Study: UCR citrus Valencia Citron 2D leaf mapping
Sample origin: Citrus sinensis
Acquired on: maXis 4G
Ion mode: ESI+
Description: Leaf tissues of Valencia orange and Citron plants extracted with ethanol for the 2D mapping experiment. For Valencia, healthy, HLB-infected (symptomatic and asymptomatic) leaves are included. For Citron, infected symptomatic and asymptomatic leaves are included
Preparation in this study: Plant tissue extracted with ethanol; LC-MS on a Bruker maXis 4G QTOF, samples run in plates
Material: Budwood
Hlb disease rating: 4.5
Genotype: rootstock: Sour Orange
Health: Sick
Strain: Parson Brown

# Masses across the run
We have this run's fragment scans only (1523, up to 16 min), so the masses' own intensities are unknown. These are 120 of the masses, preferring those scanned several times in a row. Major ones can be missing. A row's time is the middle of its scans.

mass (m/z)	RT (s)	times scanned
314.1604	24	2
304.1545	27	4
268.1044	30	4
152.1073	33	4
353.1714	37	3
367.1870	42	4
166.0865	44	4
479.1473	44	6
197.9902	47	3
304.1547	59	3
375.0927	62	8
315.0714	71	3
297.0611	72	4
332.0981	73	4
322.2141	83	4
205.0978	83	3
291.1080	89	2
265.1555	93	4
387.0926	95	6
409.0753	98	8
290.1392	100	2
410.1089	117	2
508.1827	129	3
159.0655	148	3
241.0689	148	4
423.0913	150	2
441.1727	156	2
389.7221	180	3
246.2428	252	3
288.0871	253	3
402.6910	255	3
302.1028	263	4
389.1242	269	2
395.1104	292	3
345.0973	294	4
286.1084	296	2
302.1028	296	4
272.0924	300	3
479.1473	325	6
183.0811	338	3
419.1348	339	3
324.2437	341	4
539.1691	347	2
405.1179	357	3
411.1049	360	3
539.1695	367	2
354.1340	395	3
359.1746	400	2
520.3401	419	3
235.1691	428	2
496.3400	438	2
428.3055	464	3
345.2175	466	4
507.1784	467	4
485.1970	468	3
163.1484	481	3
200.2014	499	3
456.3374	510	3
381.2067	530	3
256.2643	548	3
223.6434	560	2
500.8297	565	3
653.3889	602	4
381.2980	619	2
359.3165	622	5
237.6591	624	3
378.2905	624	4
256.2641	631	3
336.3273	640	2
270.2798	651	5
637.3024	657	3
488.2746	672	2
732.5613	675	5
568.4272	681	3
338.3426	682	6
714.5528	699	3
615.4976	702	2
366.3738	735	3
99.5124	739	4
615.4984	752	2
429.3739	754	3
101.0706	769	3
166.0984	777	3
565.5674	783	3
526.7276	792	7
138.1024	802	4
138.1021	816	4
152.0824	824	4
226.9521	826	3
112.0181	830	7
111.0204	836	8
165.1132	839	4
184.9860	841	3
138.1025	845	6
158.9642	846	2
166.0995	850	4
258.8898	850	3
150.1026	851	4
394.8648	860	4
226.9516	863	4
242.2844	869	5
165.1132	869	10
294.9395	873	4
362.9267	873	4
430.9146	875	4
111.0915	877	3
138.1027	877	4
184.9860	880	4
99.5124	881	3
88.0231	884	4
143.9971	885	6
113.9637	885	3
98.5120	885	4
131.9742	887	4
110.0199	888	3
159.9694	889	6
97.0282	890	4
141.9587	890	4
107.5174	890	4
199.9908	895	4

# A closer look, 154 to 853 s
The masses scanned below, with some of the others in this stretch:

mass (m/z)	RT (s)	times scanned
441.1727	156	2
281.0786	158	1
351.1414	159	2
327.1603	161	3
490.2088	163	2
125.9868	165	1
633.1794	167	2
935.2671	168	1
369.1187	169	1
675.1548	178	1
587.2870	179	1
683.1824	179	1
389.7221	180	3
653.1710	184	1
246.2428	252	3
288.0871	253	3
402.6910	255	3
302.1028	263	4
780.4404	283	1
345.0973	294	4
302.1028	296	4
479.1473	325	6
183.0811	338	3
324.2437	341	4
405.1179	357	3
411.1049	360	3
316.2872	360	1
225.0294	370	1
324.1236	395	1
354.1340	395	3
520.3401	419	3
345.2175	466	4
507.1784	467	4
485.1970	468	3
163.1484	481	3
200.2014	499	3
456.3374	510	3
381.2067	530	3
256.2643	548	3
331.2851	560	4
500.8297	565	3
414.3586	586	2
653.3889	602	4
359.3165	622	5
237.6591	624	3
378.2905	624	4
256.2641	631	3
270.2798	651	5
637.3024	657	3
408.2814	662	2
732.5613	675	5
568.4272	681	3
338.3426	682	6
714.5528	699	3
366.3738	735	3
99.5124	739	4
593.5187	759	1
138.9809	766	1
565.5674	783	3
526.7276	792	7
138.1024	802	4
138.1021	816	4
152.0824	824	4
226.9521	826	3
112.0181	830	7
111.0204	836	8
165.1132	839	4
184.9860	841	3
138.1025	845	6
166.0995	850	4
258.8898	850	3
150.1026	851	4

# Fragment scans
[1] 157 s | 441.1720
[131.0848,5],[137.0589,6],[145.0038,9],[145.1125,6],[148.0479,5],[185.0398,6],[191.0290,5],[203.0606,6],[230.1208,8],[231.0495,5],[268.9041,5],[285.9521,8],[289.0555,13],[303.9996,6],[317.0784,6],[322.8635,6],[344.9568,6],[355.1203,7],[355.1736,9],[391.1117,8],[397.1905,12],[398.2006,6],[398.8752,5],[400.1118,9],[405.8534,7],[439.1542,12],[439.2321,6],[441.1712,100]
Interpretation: Best ion formula, uncertain: C19H30NaO10+. A better scan would help confirm this.

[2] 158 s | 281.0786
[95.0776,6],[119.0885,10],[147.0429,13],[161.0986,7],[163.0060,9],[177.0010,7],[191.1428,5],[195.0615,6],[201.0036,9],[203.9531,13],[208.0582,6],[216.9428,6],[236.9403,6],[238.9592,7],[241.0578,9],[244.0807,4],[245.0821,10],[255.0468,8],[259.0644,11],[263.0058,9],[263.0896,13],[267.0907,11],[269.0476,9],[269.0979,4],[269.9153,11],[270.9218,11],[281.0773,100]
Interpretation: The ion is C15H14NaO4+. Another ion of the same compound would help confirm this.

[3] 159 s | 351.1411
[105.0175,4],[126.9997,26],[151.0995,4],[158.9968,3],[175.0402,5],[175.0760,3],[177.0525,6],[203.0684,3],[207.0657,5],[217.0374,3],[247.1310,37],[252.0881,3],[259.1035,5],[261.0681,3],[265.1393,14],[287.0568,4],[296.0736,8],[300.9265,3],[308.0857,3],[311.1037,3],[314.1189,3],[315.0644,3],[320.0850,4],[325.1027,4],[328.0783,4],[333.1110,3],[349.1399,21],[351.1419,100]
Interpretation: Best ion formula, uncertain: C16H24NaO7+.
Peaks: 351.1419: C16H24NaO7+ precursor; 265.1393: C13H22NaO4+ (C3H2O3 lost); 207.0657: C11H11O4+; 203.0684: C10H12NaO3+ (C6H12O4 lost); 177.0525: C8H10NaO3+ (C8H14O4 lost); 175.0760: C11H11O2+; 175.0402: C10H7O3+; 126.9997: C3H4NaO4+; 105.0175: C3H5O4+

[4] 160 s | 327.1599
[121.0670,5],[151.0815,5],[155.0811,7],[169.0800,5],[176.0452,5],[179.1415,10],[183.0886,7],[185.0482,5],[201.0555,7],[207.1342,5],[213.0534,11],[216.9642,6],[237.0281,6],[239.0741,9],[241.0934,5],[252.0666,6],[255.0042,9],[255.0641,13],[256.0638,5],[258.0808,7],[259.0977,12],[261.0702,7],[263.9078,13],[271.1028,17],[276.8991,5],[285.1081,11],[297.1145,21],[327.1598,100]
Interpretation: Mass differences fit C5H8 to 259.0977. No formula scored well. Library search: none.

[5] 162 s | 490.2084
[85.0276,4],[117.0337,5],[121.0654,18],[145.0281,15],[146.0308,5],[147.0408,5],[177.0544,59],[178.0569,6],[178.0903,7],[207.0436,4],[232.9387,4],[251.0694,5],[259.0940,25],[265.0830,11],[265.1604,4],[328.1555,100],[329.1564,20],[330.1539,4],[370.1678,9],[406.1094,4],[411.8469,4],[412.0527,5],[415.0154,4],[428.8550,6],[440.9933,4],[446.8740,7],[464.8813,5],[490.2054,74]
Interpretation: C25H32NO9+; most likely C25H31NO9 as [M+H]+. No structure assigned.
Peaks: 406.1094: C19H20NO9+ (C6H12 lost); 370.1678: C21H24NO5+ (C4H8O4 lost); 328.1555: C19H22NO4+ (C6H10O5 lost); 265.1604: C19H21O+; 259.0940: C15H15O4+; 251.0694: C16H11O3+; 177.0544: C10H9O3+; 145.0281: C9H5O2+; 121.0654: C8H9O+; 117.0337: C8H5O+

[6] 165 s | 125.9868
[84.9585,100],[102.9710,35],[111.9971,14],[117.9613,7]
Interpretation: Reads as calcium adduct ion (CaC3H4NO2+).

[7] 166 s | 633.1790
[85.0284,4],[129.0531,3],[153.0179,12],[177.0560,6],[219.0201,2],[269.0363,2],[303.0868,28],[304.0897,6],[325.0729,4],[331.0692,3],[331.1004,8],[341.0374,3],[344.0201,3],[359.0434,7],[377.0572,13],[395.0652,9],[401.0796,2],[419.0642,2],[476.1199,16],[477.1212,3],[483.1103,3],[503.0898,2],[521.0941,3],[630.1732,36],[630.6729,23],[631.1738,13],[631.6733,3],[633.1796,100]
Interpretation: The ion is C28H34NaO15+.
Peaks: 633.1796: C28H34NaO15+ precursor; 419.0642: C19H15O11+; 377.0572: C10H17O15+; 303.0868: C16H15O6+; 177.0560: C10H9O3+; 153.0179: C7H5O4+; 85.0284: C4H5O2+

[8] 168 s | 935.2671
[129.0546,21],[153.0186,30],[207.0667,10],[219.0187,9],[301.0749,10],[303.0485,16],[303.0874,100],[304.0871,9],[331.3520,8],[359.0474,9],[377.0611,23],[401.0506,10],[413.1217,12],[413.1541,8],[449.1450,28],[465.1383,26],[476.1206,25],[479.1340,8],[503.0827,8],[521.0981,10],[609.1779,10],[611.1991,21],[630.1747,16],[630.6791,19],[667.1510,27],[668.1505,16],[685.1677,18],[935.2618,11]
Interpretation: C39H51O26+; most likely C39H50O26 as [M+H]+. No structure assigned.
Peaks: 935.2618: C39H51O26+ precursor; 685.1677: C22H37O24+; 609.1779: C28H33O15+; 521.0981: C16H25O19+; 479.1340: C26H23O9+; 465.1383: C22H25O11+; 449.1450: C22H25O10+; 413.1541: C30H21O2+; 413.1217: C22H21O8+; 401.0506: C19H13O10+; 303.0874: C16H15O6+; 303.0485: C15H11O7+; 301.0749: C9H17O11+; 207.0667: C11H11O4+; 153.0186: C7H5O4+; 129.0546: C6H9O3+

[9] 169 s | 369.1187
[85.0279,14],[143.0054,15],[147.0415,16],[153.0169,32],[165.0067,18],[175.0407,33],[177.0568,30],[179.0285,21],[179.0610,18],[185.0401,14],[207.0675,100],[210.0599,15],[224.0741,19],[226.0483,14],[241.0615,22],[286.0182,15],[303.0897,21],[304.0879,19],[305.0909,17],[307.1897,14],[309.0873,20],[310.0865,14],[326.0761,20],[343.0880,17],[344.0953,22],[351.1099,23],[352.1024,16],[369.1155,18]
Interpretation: Best ion formula, uncertain: C17H21O9+. A better scan would help confirm this. Much of the strong signal is not assigned to this ion.

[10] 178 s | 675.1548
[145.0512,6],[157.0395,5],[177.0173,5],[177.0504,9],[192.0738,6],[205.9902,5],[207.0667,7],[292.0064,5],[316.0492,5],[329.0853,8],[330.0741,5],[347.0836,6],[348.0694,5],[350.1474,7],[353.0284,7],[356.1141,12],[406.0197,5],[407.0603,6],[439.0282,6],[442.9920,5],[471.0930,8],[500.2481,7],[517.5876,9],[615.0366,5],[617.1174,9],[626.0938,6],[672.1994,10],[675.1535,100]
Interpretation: C29H32NaO17+; most likely C29H32O17 as [M+Na]+. No structure assigned. A better scan would help confirm this.
Possible structures for C29H32O17 [M+Na]+ (probability): COc1cc(-c2oc3c(OC)c(O)cc(O)c3c(=O)c2OC2OC(COC(=O)CC(C)(O)CC(=O)O)C(O)C(O)C2O)ccc1O (0.18); other (0.82)
Peaks: 675.1535: C29H32NaO17+ precursor; 439.0282: C19H12NaO11+; 207.0667: C11H11O4+; 177.0173: C9H5O4+

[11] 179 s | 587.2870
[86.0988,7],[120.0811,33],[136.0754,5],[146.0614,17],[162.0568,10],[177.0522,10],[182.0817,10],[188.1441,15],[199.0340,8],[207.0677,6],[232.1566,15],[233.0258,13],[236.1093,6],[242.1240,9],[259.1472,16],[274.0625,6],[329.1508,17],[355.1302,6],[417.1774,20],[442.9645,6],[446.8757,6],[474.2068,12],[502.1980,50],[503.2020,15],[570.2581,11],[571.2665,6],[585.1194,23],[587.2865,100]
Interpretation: C33H39N4O6+; most likely C33H38N4O6 as [M+H]+. No structure assigned.
Peaks: 587.2865: C33H39N4O6+ precursor; 570.2581: C33H36N3O6+ (NH3 lost); 502.1980: C28H28N3O6+ (C5H11N lost); 474.2068: C32H28NO3+; 259.1472: C20H19+; 199.0340: C7H7N2O5+; 188.1441: C13H18N+; 182.0817: C9H12NO3+; 146.0614: C9H8NO+; 136.0754: C8H10NO+; 120.0811: C8H10N+

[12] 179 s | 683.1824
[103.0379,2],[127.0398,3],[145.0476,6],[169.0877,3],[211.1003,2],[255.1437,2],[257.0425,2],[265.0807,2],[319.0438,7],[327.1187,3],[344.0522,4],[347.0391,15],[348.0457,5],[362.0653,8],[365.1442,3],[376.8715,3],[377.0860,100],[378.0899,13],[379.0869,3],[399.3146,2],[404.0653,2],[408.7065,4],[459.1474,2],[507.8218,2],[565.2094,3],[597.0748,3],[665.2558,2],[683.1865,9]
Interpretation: C30H35O18+; most likely C30H34O18 as [M+H]+. No structure assigned.
Peaks: 683.1865: C30H35O18+ precursor; 377.0860: C18H17O9+; 347.0391: C16H11O9+; 319.0438: C15H11O8+

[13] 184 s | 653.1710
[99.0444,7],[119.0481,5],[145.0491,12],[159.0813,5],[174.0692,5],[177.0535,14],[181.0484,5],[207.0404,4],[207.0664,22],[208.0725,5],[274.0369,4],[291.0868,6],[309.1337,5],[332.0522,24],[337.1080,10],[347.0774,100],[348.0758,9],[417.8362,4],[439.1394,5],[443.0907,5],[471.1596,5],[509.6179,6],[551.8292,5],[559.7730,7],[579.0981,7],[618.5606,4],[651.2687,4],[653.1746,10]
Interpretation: C29H33O17+; most likely C29H32O17 as [M+H]+. No structure assigned.
Peaks: 653.1746: C29H33O17+ precursor; 579.0981: C25H23O16+ (C4H10O lost); 439.1394: C24H23O8+; 347.0774: C17H15O8+; 337.1080: C20H17O5+; 309.1337: C16H21O6+; 291.0868: C15H15O6+; 207.0664: C11H11O4+; 181.0484: C9H9O4+; 177.0535: C10H9O3+; 159.0813: C11H11O+; 145.0491: C6H9O4+; 119.0481: C8H7O+; 99.0444: C5H7O2+

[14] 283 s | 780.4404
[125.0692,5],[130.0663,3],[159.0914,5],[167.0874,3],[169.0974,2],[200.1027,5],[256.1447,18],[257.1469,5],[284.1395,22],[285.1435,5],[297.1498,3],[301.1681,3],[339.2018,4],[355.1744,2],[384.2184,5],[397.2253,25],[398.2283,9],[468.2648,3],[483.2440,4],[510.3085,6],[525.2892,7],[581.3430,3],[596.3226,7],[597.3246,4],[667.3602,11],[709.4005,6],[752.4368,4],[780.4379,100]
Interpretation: C39H58N9O8+; most likely C39H57N9O8 as [M+H]+. No structure assigned. Class: Carboxylic acids and derivatives.
Peaks: 780.4379: C39H58N9O8+ precursor; 709.4005: C36H53N8O7+ (C3H5NO lost); 284.1395: C16H18N3O2+; 256.1447: C15H18N3O+; 200.1027: C8H14N3O3+; 169.0974: C8H13N2O2+; 159.0914: C10H11N2+; 130.0663: C9H8N+

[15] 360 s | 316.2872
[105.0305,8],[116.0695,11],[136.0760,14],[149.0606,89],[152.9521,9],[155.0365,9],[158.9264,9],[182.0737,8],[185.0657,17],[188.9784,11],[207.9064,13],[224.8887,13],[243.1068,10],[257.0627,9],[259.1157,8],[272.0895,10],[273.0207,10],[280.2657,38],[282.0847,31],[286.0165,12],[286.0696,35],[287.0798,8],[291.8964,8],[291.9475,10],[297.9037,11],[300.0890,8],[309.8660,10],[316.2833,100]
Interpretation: Best ion formula, uncertain: C18H38NO3+. A better scan would help confirm this.

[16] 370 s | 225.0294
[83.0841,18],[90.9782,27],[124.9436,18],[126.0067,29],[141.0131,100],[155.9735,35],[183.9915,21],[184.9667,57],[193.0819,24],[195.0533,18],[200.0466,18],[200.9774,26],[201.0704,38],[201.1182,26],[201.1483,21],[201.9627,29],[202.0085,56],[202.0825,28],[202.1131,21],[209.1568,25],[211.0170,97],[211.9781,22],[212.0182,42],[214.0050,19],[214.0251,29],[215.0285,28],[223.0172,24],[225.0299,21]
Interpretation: No formula scored well. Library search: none.

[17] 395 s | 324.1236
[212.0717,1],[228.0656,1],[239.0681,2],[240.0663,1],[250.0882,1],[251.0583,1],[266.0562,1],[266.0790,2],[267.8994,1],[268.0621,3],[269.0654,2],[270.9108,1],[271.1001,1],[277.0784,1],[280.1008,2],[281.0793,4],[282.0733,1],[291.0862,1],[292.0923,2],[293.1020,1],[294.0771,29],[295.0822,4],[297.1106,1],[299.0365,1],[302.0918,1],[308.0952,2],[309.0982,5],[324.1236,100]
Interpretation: The ion is C19H18NO4+.
Peaks: 324.1236: C19H18NO4+ precursor; 294.0771: C17H12NO4+ (C2H6 lost); 282.0733: C16H12NO4+ (C3H6 lost); 281.0793: C17H13O4+ (C2H5N lost); 268.0621: C15H10NO4+ (C4H8 lost); 266.0790: C16H12NO3+ (C3H6O lost); 250.0882: C16H12NO2+ (C3H6O2 lost); 240.0663: C14H10NO3+ (C5H8O lost); 239.0681: C15H11O3+ (C4H7NO lost); 228.0656: C13H10NO3+ (C6H8O lost); 212.0717: C13H10NO2+ (C6H8O2 lost)

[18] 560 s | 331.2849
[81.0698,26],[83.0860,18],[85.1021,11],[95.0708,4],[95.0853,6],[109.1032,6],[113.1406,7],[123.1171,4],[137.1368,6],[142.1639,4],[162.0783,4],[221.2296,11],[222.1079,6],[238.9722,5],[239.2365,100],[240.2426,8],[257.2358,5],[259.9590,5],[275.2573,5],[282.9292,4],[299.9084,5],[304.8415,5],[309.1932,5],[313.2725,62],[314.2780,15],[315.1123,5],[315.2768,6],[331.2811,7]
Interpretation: C19H39O4+; most likely C19H38O4 as [M+H]+. No structure assigned.
Peaks: 331.2811: C19H39O4+ precursor; 313.2725: C19H37O3+ (H2O lost); 275.2573: C16H35O3+ (C3H4O lost); 239.2365: C16H31O+ (C3H8O3 lost); 123.1171: C9H15+; 95.0853: C7H11+; 85.1021: C6H13+; 83.0860: C6H11+; 81.0698: C6H9+

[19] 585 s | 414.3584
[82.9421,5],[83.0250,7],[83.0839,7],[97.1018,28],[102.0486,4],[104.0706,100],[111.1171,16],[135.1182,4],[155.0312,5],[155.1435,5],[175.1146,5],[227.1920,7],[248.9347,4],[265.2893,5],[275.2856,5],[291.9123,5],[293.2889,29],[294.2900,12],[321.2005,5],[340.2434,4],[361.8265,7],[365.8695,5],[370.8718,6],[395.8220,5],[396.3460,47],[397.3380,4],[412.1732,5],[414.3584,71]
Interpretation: The ion is C24H48NO4+.
Peaks: 414.3584: C24H48NO4+ precursor; 396.3460: C24H46NO3+ (H2O lost); 265.2893: C19H37+ (C5H11NO4 lost); 155.1435: C10H19O+; 111.1171: C8H15+; 104.0706: C4H10NO2+; 97.1018: C7H13+; 83.0839: C6H11+

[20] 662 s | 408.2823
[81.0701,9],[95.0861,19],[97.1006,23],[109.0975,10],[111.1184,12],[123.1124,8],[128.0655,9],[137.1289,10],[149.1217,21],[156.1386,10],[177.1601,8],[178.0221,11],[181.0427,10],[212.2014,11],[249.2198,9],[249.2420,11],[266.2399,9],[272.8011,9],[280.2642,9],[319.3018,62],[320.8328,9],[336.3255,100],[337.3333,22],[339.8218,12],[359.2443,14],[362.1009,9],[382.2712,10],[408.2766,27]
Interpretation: Fragments with one fitting formula: 97.1006 C7H13+, 95.0861 C7H11+, 81.0701 C6H9+. No formula scored well. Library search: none.

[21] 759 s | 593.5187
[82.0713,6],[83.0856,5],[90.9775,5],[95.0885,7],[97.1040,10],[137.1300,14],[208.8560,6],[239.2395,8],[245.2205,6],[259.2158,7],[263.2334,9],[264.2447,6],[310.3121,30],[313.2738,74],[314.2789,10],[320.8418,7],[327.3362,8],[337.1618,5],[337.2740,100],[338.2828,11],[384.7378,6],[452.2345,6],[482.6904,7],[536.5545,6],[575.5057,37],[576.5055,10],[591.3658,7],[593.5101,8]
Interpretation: C37H69O5+; most likely C37H68O5 as [M+H]+. No structure assigned.
Peaks: 575.5057: C37H67O4+ (H2O lost); 337.2740: C21H37O3+; 313.2738: C19H37O3+; 83.0856: C6H11+

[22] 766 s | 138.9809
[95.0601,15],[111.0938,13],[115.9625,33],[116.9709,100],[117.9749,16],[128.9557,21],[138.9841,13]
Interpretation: Reads as inorganic or metal-containing ion.

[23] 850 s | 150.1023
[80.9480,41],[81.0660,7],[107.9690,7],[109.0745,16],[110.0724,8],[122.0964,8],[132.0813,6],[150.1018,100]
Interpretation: Best ion formula, uncertain: C8H12N3+. A better scan would help confirm this.

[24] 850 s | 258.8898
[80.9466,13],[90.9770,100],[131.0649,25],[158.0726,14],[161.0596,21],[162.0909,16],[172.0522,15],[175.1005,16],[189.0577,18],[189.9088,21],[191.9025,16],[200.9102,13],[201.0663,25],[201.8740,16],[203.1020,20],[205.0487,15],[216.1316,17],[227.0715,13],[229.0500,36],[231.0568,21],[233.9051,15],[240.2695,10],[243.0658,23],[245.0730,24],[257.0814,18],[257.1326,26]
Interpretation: Reads as salt cluster ion (CH5O4Cl2Na3K+). A better scan would help confirm this.

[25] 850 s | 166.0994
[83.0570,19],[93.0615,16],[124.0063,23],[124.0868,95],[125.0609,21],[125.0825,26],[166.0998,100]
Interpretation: C8H12N3O+; most likely C8H11N3O as [M+H]+. No structure assigned.
Possible structures for C8H11N3O [M+H]+ (probability): N-(4,6-dimethylpyrimidin-2-yl)acetamide, CC(=O)Nc1nc(C)cc(C)n1 (0.10); other (0.90)
Peaks: 124.0868: C6H10N3+ (C2H2O lost)

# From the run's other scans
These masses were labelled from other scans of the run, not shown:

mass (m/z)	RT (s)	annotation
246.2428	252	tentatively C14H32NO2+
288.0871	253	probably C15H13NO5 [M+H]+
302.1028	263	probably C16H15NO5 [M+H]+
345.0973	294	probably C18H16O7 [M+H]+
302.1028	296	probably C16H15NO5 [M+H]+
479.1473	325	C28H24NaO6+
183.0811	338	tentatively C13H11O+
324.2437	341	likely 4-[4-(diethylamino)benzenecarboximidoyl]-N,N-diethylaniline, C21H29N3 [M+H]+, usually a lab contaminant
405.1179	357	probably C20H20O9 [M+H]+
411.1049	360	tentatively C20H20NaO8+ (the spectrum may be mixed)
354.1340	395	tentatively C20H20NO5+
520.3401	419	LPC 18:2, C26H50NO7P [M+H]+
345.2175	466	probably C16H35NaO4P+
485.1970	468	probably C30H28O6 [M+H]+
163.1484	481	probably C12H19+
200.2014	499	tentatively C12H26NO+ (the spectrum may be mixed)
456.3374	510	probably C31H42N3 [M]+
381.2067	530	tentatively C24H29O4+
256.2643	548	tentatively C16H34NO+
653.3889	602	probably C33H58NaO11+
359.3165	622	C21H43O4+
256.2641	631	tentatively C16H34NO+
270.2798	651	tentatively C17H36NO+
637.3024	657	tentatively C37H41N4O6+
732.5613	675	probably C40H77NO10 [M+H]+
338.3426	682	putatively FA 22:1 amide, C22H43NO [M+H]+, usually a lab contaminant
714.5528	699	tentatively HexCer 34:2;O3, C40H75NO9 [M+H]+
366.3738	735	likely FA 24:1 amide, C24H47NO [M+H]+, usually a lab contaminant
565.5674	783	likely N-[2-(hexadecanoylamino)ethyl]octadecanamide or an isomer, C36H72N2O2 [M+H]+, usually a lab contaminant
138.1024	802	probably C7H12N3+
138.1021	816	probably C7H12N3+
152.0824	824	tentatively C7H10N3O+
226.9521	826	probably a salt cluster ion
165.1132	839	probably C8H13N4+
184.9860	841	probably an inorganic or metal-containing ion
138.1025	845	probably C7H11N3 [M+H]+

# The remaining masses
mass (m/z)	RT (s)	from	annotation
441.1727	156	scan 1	tentatively C19H30NaO10+
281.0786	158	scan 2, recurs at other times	probably C15H14NaO4+ (perhaps background, or a peak's tail)
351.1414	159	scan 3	tentatively C16H24NaO7+
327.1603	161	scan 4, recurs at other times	no label (perhaps background, or a peak's tail)
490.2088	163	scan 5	probably C25H31NO9 [M+H]+
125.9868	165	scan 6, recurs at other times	probably a calcium adduct ion (perhaps background, or a peak's tail)
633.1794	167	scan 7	C28H34NaO15+
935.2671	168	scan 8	probably C39H50O26 [M+H]+
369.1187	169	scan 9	tentatively C17H21O9+ (the spectrum may be mixed)
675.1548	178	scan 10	probably C29H32O17 [M+Na]+
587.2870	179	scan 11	probably C33H38N4O6 [M+H]+
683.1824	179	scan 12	probably C30H34O18 [M+H]+
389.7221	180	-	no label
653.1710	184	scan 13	probably C29H32O17 [M+H]+
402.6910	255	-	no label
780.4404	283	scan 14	probably C39H57N9O8 [M+H]+
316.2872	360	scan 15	tentatively C18H38NO3+
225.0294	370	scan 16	no label
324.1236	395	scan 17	C19H18NO4+
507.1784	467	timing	probably [M+Na]+ of the molecule that gives 485.1970 (C30H28O6)
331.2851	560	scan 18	probably C19H38O4 [M+H]+
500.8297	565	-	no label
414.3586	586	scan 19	C24H48NO4+
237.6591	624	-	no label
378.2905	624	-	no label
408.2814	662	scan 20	no label
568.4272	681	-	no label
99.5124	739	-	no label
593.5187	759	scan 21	probably C37H68O5 [M+H]+
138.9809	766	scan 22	probably an inorganic or metal-containing ion
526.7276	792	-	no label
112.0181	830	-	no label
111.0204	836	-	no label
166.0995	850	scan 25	probably C8H11N3O [M+H]+
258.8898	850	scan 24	probably a salt cluster ion
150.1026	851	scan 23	tentatively C8H12N3+

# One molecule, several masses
- At 468 s, 2 masses probably come from one molecule, C30H28O6: 485.1970 [M+H]+ and 507.1784 [M+Na]+.